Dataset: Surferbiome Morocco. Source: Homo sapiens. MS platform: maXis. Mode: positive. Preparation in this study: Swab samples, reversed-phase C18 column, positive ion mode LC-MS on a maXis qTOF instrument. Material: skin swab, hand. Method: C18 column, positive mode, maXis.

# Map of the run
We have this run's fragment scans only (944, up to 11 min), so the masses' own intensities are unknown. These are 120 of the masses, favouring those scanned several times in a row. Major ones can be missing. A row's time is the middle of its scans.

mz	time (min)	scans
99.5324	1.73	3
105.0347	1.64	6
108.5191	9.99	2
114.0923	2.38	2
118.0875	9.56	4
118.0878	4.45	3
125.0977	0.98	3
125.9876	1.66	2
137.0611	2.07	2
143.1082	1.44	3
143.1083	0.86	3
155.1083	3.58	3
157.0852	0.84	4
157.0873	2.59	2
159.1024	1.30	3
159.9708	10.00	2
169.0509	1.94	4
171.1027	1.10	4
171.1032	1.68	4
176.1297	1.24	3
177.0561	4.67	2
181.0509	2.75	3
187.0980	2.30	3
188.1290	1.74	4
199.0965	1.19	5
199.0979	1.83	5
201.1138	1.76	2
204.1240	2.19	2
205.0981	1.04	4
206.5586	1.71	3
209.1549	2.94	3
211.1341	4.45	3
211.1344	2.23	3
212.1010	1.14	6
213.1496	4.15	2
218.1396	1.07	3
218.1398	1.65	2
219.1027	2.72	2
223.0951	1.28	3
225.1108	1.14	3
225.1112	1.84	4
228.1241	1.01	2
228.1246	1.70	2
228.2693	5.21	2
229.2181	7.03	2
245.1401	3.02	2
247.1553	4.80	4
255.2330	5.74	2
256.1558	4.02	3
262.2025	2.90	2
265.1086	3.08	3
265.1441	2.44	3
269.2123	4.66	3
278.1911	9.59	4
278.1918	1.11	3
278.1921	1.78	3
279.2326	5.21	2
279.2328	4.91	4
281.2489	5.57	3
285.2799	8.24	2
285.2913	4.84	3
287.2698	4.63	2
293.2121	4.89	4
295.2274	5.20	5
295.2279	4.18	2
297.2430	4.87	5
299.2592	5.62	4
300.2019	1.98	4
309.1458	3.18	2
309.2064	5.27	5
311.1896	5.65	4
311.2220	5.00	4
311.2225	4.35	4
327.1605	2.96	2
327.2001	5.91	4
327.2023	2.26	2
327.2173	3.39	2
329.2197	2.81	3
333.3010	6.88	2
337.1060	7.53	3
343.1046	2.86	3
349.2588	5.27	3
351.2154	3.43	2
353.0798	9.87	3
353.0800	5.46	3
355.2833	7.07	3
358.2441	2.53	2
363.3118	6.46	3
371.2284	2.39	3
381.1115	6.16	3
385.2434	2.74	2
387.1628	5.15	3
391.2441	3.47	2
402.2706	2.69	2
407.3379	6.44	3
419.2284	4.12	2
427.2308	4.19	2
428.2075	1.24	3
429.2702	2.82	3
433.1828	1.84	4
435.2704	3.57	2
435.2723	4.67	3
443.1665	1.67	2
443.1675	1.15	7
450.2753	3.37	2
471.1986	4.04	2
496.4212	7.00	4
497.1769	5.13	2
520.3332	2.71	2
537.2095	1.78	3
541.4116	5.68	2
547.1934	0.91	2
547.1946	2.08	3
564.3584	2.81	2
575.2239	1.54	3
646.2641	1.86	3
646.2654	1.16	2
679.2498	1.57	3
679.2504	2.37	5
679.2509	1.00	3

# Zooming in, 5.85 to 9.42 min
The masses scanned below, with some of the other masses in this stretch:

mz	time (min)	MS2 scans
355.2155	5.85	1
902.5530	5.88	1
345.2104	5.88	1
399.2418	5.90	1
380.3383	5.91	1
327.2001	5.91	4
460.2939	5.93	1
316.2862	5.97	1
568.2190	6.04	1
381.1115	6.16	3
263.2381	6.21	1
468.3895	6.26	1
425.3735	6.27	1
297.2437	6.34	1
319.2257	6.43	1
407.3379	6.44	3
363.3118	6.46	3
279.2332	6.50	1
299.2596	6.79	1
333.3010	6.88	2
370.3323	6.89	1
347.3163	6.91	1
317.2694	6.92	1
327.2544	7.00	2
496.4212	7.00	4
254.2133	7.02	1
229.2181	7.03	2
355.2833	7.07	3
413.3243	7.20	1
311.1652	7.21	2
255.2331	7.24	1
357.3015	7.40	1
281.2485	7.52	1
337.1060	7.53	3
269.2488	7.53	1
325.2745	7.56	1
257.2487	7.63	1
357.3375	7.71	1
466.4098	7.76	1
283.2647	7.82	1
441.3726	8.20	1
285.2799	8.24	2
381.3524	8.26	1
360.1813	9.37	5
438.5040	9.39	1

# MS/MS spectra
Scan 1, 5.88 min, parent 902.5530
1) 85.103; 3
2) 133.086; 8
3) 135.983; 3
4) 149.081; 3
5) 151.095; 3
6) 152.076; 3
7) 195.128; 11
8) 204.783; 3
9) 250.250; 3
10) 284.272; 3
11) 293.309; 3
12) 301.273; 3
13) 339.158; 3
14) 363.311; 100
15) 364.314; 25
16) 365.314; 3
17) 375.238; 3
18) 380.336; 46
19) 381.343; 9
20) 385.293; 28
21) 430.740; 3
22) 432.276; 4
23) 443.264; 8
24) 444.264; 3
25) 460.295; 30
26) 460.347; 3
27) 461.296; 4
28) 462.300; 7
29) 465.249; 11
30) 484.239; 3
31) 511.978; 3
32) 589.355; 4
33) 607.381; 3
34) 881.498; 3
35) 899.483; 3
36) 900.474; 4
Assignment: Ion formula probably C40H88NO16S2+. Another ion of the same compound would help confirm this. Confidence 0.70.
Assigned peaks:
133.086 = C6H13O3+

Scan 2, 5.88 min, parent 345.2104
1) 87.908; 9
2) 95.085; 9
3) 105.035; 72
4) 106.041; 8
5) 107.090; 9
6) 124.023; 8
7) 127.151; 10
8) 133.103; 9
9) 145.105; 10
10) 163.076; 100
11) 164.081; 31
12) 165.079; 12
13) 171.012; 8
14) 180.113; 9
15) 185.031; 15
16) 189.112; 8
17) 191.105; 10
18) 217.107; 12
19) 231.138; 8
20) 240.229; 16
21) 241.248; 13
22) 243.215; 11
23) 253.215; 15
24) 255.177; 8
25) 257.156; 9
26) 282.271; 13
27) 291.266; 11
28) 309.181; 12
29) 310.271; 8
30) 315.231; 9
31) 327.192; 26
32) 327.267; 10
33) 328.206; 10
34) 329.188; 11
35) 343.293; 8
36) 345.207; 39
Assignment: Ion formula probably C21H29O4+.

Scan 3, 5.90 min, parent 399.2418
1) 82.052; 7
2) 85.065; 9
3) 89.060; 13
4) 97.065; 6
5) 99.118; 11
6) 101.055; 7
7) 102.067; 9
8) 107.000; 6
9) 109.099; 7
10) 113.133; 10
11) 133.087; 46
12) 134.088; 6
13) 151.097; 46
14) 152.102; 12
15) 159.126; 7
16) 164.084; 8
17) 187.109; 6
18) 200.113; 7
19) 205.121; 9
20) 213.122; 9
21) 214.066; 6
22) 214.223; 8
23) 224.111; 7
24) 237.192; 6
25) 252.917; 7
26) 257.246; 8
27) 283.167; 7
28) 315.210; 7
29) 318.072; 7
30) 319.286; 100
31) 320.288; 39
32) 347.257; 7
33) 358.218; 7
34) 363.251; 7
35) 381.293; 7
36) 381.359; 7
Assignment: Precursor loses SO3 to 319.286. Fragments with one fitting formula: 113.133 C8H17+, 99.118 C7H15+, 89.060 C4H9O2+. No formula scored well. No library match.

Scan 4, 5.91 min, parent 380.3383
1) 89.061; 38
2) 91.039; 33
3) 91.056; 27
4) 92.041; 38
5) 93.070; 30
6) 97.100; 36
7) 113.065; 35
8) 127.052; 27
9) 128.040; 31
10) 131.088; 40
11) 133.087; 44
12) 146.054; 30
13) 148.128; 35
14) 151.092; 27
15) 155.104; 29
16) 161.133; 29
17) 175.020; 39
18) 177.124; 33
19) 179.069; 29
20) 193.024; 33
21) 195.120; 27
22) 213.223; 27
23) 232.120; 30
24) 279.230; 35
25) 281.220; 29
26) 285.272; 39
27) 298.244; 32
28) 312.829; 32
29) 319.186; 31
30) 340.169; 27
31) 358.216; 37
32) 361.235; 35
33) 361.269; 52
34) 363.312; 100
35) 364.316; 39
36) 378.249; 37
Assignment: Ion formula probably C20H46NO5+. Much of the strong signal is not assigned to this ion.

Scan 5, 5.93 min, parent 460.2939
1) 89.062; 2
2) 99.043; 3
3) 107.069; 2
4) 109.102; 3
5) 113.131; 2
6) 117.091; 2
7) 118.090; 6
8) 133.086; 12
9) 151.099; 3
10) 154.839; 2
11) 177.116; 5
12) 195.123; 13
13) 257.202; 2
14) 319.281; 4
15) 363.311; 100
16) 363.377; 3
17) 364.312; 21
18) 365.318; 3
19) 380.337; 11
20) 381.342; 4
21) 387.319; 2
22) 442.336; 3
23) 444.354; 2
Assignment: Tentatively CCCCCCCCCCCCOCCOCCOCCOCCOS(=O)(=O)O or a related isomer (C20H42O8S, [M+NH4]+). Confidence 0.62. Likely class: Organic sulfuric acids and derivatives.
Assigned peaks:
133.086 = C6H13O3+
363.311 = C20H43O5+ (H3NO3S lost)

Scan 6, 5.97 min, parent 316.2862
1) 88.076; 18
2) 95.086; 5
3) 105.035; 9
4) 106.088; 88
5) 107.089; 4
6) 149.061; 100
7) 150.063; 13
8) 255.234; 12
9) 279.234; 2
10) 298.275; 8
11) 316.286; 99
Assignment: C18H38NO3+; most likely C18H37NO3 as [M+H]+. No structure assigned. Confidence 0.98. Likely class: Fatty Acyls.
Possible structures for C18H37NO3 [M+H]+ (probability):
N,N-bis(2-hydroxyethyl)tetradecanamide, CCCCCCCCCCCCCC(=O)N(CCO)CCO: 0.40
other: 0.60
Assigned peaks:
88.076 = C4H10NO+
95.086 = C7H11+
106.088 = C4H12NO2+
255.234 = C16H31O2+ (C2H7NO lost)
298.275 = C18H36NO2+ (H2O lost)
316.286 = C18H38NO3+ (precursor)

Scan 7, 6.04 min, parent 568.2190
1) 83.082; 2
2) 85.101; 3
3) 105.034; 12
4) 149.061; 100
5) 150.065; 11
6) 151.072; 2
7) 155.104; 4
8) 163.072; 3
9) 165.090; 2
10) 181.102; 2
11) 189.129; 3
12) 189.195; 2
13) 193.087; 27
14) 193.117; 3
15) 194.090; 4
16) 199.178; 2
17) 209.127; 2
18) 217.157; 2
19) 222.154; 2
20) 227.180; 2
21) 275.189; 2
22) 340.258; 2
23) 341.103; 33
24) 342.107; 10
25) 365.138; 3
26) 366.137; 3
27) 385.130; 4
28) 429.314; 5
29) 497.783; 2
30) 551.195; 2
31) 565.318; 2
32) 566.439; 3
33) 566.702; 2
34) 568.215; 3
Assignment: C30H34NO10+; most likely C30H30O10 as [M+NH4]+. No structure assigned. Confidence 0.95.
Possible structures for C30H30O10 [M+NH4]+ (probability):
O=C(OCCOCCOC(=O)c1ccccc1C(=O)OCCOCCOC(=O)c1ccccc1)c1ccccc1 (in silico): 0.15
O=C(OCCOCCOC(=O)c1ccc(C(=O)OCCOCCOC(=O)c2ccccc2)cc1)c1ccccc1 (in silico): 0.06
other: 0.79
Assigned peaks:
105.034 = C7H5O+
149.061 = C9H9O2+
193.087 = C11H13O3+
341.103 = C19H17O6+

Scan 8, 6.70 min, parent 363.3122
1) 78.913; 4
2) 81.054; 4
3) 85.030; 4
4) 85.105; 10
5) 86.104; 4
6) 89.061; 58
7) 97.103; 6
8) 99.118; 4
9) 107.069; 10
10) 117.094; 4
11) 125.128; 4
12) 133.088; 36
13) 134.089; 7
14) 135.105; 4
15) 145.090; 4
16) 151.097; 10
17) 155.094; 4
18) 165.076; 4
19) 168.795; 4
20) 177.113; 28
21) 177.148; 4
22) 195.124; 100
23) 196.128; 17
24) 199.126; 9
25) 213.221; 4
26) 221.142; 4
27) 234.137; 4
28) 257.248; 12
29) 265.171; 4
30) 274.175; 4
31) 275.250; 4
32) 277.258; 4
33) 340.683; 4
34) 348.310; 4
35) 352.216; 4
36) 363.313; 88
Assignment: Ion formula C20H43O5+; adduct and structure open. Confidence 1.00. Likely class: Organooxygen compounds.
Assigned peaks:
97.103 = C7H13+
99.118 = C7H15+
151.097 = C6H15O4+
165.076 = C6H13O5+
177.148 = C9H21O3+
195.124 = C8H19O5+
213.221 = C14H29O+
221.142 = C10H21O5+
257.248 = C16H33O2+
363.313 = C20H43O5+ (precursor)

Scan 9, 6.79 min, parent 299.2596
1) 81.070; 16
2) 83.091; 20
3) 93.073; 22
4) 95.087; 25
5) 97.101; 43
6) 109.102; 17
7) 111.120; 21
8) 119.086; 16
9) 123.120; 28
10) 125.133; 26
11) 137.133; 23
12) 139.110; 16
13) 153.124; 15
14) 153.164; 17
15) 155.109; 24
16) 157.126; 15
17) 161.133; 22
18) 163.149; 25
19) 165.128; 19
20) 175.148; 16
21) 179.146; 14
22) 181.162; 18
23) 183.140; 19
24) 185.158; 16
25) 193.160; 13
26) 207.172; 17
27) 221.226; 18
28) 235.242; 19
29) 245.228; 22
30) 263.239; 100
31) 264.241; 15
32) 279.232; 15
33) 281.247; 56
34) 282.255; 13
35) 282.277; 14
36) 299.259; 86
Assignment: Ion formula C18H35O3+; adduct and structure open. Confidence 1.00.
Assigned peaks:
81.070 = C6H9+
95.087 = C7H11+
97.101 = C7H13+
109.102 = C8H13+
119.086 = C9H11+
125.133 = C9H17+
137.133 = C10H17+
153.164 = C11H21+
155.109 = C9H15O2+
161.133 = C12H17+
163.149 = C12H19+
181.162 = C12H21O+
183.140 = C11H19O2+
221.226 = C16H29+ (C2H6O3 lost)
235.242 = C17H31+ (CH2O2 + H2O lost)
245.228 = C18H29+ (3 H2O lost)
263.239 = C18H31O+ (2 H2O lost)
281.247 = C18H33O2+ (H2O lost)
299.259 = C18H35O3+ (precursor)

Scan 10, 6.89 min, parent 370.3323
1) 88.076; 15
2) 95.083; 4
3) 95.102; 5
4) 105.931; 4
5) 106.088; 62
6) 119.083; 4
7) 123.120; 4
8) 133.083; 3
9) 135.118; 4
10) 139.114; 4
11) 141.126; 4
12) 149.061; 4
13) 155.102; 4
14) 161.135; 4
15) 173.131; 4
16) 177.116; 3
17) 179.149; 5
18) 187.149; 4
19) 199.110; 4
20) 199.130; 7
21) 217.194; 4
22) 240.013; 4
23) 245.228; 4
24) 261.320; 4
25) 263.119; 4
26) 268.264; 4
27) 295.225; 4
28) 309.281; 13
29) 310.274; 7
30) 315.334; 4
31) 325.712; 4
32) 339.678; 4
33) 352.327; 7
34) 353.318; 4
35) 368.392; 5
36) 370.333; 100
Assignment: Ion formula probably C22H44NO3+. Confidence 0.81.
Assigned peaks:
88.076 = C4H10NO+
106.088 = C4H12NO2+
135.118 = C10H15+
139.114 = C9H15O+
161.135 = C12H17+
187.149 = C14H19+
268.264 = C17H34NO+
309.281 = C20H37O2+ (C2H7NO lost)
310.274 = C19H36NO2+ (C3H8O lost)
352.327 = C22H42NO2+ (H2O lost)
370.333 = C22H44NO3+ (precursor)

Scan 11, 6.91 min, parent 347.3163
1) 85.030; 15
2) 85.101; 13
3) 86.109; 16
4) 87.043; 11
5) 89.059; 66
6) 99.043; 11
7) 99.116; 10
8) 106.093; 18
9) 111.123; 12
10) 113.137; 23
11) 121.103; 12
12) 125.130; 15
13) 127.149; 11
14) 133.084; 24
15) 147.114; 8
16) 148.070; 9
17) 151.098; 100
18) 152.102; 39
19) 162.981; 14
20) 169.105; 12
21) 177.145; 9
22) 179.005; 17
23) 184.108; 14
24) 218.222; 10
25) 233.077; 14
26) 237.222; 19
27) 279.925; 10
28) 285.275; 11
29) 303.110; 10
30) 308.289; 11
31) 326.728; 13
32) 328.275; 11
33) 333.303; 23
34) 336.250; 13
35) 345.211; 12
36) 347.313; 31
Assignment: C20H43O4+; most likely C20H42O4 as [M+H]+. No structure assigned.

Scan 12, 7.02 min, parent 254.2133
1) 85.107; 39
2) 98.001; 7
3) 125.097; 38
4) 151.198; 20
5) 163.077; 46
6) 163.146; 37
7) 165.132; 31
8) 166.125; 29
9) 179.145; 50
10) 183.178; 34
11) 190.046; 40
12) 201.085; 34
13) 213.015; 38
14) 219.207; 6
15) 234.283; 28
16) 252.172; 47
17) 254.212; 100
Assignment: Ion formula probably C15H28NO2+. Another ion of the same compound would help confirm this. Much of the strong signal is not assigned to this ion.

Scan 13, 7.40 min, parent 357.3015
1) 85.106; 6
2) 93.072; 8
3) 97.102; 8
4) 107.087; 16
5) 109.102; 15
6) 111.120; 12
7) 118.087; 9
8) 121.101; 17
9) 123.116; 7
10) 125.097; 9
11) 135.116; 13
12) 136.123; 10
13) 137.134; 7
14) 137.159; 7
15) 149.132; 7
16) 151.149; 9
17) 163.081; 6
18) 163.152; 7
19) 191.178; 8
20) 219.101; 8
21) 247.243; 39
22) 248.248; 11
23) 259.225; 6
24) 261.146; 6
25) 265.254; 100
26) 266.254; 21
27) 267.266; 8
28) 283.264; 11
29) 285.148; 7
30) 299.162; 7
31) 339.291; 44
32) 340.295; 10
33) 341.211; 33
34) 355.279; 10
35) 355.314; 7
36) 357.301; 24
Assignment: C21H41O4+; most likely C21H40O4 as [M+H]+. No structure assigned. Confidence 0.94. Likely class: Glycerolipids.
Assigned peaks:
93.072 = C7H9+
97.102 = C7H13+
107.087 = C8H11+
109.102 = C8H13+
121.101 = C9H13+
125.097 = C8H13O+
137.134 = C10H17+
149.132 = C11H17+
151.149 = C11H19+
247.243 = C18H31+
265.254 = C18H33O+ (C3H8O3 lost)
283.264 = C18H35O2+ (C3H6O2 lost)
339.291 = C21H39O3+ (H2O lost)
357.301 = C21H41O4+ (precursor)

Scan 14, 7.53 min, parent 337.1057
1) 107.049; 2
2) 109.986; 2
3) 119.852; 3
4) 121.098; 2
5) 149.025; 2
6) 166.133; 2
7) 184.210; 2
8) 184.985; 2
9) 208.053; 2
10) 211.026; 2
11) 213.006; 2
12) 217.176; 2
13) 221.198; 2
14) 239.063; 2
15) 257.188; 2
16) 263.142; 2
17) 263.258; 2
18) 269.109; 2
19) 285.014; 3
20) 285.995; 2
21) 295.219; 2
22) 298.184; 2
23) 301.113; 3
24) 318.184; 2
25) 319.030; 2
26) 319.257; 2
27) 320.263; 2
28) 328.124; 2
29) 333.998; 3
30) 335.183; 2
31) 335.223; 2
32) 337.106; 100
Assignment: Ion formula C18H18NaO5+; adduct and structure open. Another ion of the same compound would help confirm this.

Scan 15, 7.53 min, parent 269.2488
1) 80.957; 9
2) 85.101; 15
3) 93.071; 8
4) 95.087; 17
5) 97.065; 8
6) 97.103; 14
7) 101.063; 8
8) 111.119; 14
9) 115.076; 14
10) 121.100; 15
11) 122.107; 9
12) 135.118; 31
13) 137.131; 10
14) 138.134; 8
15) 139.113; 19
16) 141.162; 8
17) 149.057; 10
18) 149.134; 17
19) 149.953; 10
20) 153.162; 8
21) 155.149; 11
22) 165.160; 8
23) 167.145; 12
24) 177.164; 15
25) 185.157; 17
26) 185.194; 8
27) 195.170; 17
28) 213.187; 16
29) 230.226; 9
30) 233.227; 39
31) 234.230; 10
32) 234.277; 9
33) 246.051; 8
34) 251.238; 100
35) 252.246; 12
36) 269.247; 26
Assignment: Ion formula C17H33O2+; adduct and structure open. Confidence 1.00.
Assigned peaks:
85.101 = C6H13+
93.071 = C7H9+
95.087 = C7H11+
97.065 = C6H9O+
97.103 = C7H13+
111.119 = C8H15+
115.076 = C6H11O2+
135.118 = C10H15+
139.113 = C9H15O+
167.145 = C11H19O+
185.157 = C11H21O2+ (C6H12 lost)
213.187 = C13H25O2+ (C4H8 lost)
233.227 = C17H29+ (2 H2O lost)
251.238 = C17H31O+ (H2O lost)
269.247 = C17H33O2+ (precursor)

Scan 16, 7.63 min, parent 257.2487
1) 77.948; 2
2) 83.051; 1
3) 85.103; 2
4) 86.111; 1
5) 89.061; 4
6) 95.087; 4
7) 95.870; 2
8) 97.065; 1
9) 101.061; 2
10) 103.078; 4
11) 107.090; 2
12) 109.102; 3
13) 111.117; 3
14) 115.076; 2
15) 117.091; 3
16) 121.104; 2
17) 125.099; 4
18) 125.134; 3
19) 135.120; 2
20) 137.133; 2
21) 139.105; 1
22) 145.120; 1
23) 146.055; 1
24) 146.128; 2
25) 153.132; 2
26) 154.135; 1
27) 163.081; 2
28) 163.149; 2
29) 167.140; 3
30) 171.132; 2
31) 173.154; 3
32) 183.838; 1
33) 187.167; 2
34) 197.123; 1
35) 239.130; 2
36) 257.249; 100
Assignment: Ion formula C16H33O2+; adduct and structure open. Confidence 0.97. Likely class: Fatty Acyls.
Assigned peaks:
83.051 = C5H7O+
85.103 = C6H13+
95.087 = C7H11+
97.065 = C6H9O+
101.061 = C5H9O2+
103.078 = C5H11O2+
109.102 = C8H13+
111.117 = C8H15+
115.076 = C6H11O2+
117.091 = C6H13O2+
121.104 = C9H13+
125.099 = C8H13O+
125.134 = C9H17+
135.120 = C10H15+
137.133 = C10H17+
173.154 = C10H21O2+ (C6H12 lost)
257.249 = C16H33O2+ (precursor)

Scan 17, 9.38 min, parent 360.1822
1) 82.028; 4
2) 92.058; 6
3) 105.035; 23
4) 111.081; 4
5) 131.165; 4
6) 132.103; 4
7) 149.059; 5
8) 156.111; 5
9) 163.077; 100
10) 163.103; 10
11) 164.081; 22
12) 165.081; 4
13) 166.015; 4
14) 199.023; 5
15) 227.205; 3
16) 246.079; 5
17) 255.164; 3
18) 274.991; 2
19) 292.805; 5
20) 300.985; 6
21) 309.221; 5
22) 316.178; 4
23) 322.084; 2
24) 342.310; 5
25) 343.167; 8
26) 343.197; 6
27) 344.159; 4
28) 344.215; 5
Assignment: Ion formula C20H26NO5+; adduct and structure open. Confidence 0.91.
Assigned peaks:
82.028 = C4H4NO+
105.035 = C7H5O+
111.081 = C7H11O+
132.103 = C6H14NO2+
163.077 = C10H11O2+
246.079 = C13H12NO4+

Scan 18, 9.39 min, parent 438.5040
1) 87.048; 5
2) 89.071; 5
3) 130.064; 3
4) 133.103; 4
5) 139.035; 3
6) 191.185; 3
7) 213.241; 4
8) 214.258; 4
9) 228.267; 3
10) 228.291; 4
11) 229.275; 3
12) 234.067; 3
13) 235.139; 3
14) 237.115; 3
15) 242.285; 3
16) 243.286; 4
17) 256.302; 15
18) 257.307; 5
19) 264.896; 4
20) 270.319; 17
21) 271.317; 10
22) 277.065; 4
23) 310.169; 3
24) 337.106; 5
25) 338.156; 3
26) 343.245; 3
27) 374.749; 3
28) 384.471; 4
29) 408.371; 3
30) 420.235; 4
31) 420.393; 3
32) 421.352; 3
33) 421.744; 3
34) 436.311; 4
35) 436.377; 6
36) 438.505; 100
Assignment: Precursor loses 3 H2O to 384.471. Fragments with one fitting formula: 89.071 C3H9N2O+. No formula scored well. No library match.

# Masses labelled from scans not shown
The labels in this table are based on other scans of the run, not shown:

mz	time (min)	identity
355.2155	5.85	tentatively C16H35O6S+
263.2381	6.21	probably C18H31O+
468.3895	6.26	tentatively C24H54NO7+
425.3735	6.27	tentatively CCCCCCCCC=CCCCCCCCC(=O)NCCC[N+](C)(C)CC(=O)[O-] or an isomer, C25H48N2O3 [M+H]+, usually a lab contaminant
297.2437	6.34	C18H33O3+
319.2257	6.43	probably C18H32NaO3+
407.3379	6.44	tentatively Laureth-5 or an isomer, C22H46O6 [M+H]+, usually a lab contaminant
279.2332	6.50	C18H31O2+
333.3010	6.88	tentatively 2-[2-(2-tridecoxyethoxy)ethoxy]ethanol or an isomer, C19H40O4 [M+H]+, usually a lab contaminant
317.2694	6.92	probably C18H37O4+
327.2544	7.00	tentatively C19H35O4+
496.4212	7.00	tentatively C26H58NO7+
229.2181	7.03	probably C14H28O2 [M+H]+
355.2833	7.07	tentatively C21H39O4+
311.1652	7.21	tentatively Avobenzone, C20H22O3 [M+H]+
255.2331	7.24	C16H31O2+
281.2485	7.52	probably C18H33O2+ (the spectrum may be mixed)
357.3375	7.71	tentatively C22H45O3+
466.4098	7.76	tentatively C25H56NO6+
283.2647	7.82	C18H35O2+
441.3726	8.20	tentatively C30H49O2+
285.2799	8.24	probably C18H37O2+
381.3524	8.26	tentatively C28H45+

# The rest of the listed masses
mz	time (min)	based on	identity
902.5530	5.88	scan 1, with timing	probably [2M+NH4]+ of the molecule that gives 460.2939 (tentatively CCCCCCCCCCCCOCCOCCOCCOCCOS(=O)(=O)O or an isomer), usually a lab contaminant
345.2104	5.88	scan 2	tentatively C21H29O4+
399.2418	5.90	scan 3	unassigned
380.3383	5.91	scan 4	tentatively C20H46NO5+ (the spectrum may be mixed)
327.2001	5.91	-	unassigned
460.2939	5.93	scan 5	tentatively CCCCCCCCCCCCOCCOCCOCCOCCOS(=O)(=O)O or an isomer, C20H42O8S [M+NH4]+, usually a lab contaminant
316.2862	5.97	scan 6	probably C18H37NO3 [M+H]+
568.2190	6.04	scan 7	probably C30H30O10 [M+NH4]+
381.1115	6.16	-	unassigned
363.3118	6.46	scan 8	C20H43O5+
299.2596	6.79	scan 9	C18H35O3+
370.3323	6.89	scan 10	tentatively C22H44NO3+
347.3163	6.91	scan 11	probably C20H42O4 [M+H]+
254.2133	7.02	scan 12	tentatively C15H28NO2+ (the spectrum may be mixed)
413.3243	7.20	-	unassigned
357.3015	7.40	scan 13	probably C21H40O4 [M+H]+
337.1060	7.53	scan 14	probably C18H18NaO5+
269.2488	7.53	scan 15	C17H33O2+
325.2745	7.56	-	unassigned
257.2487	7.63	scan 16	C16H33O2+
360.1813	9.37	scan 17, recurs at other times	C20H26NO5+ (perhaps background, or a peak's tail)
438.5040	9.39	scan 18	unassigned

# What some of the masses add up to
- At 5.93 min, 2 masses probably come from one molecule, tentatively CCCCCCCCCCCCOCCOCCOCCOCCOS(=O)(=O)O or an isomer (C20H42O8S), usually a lab contaminant: 460.2939 [M+NH4]+ and 902.5530 [2M+NH4]+.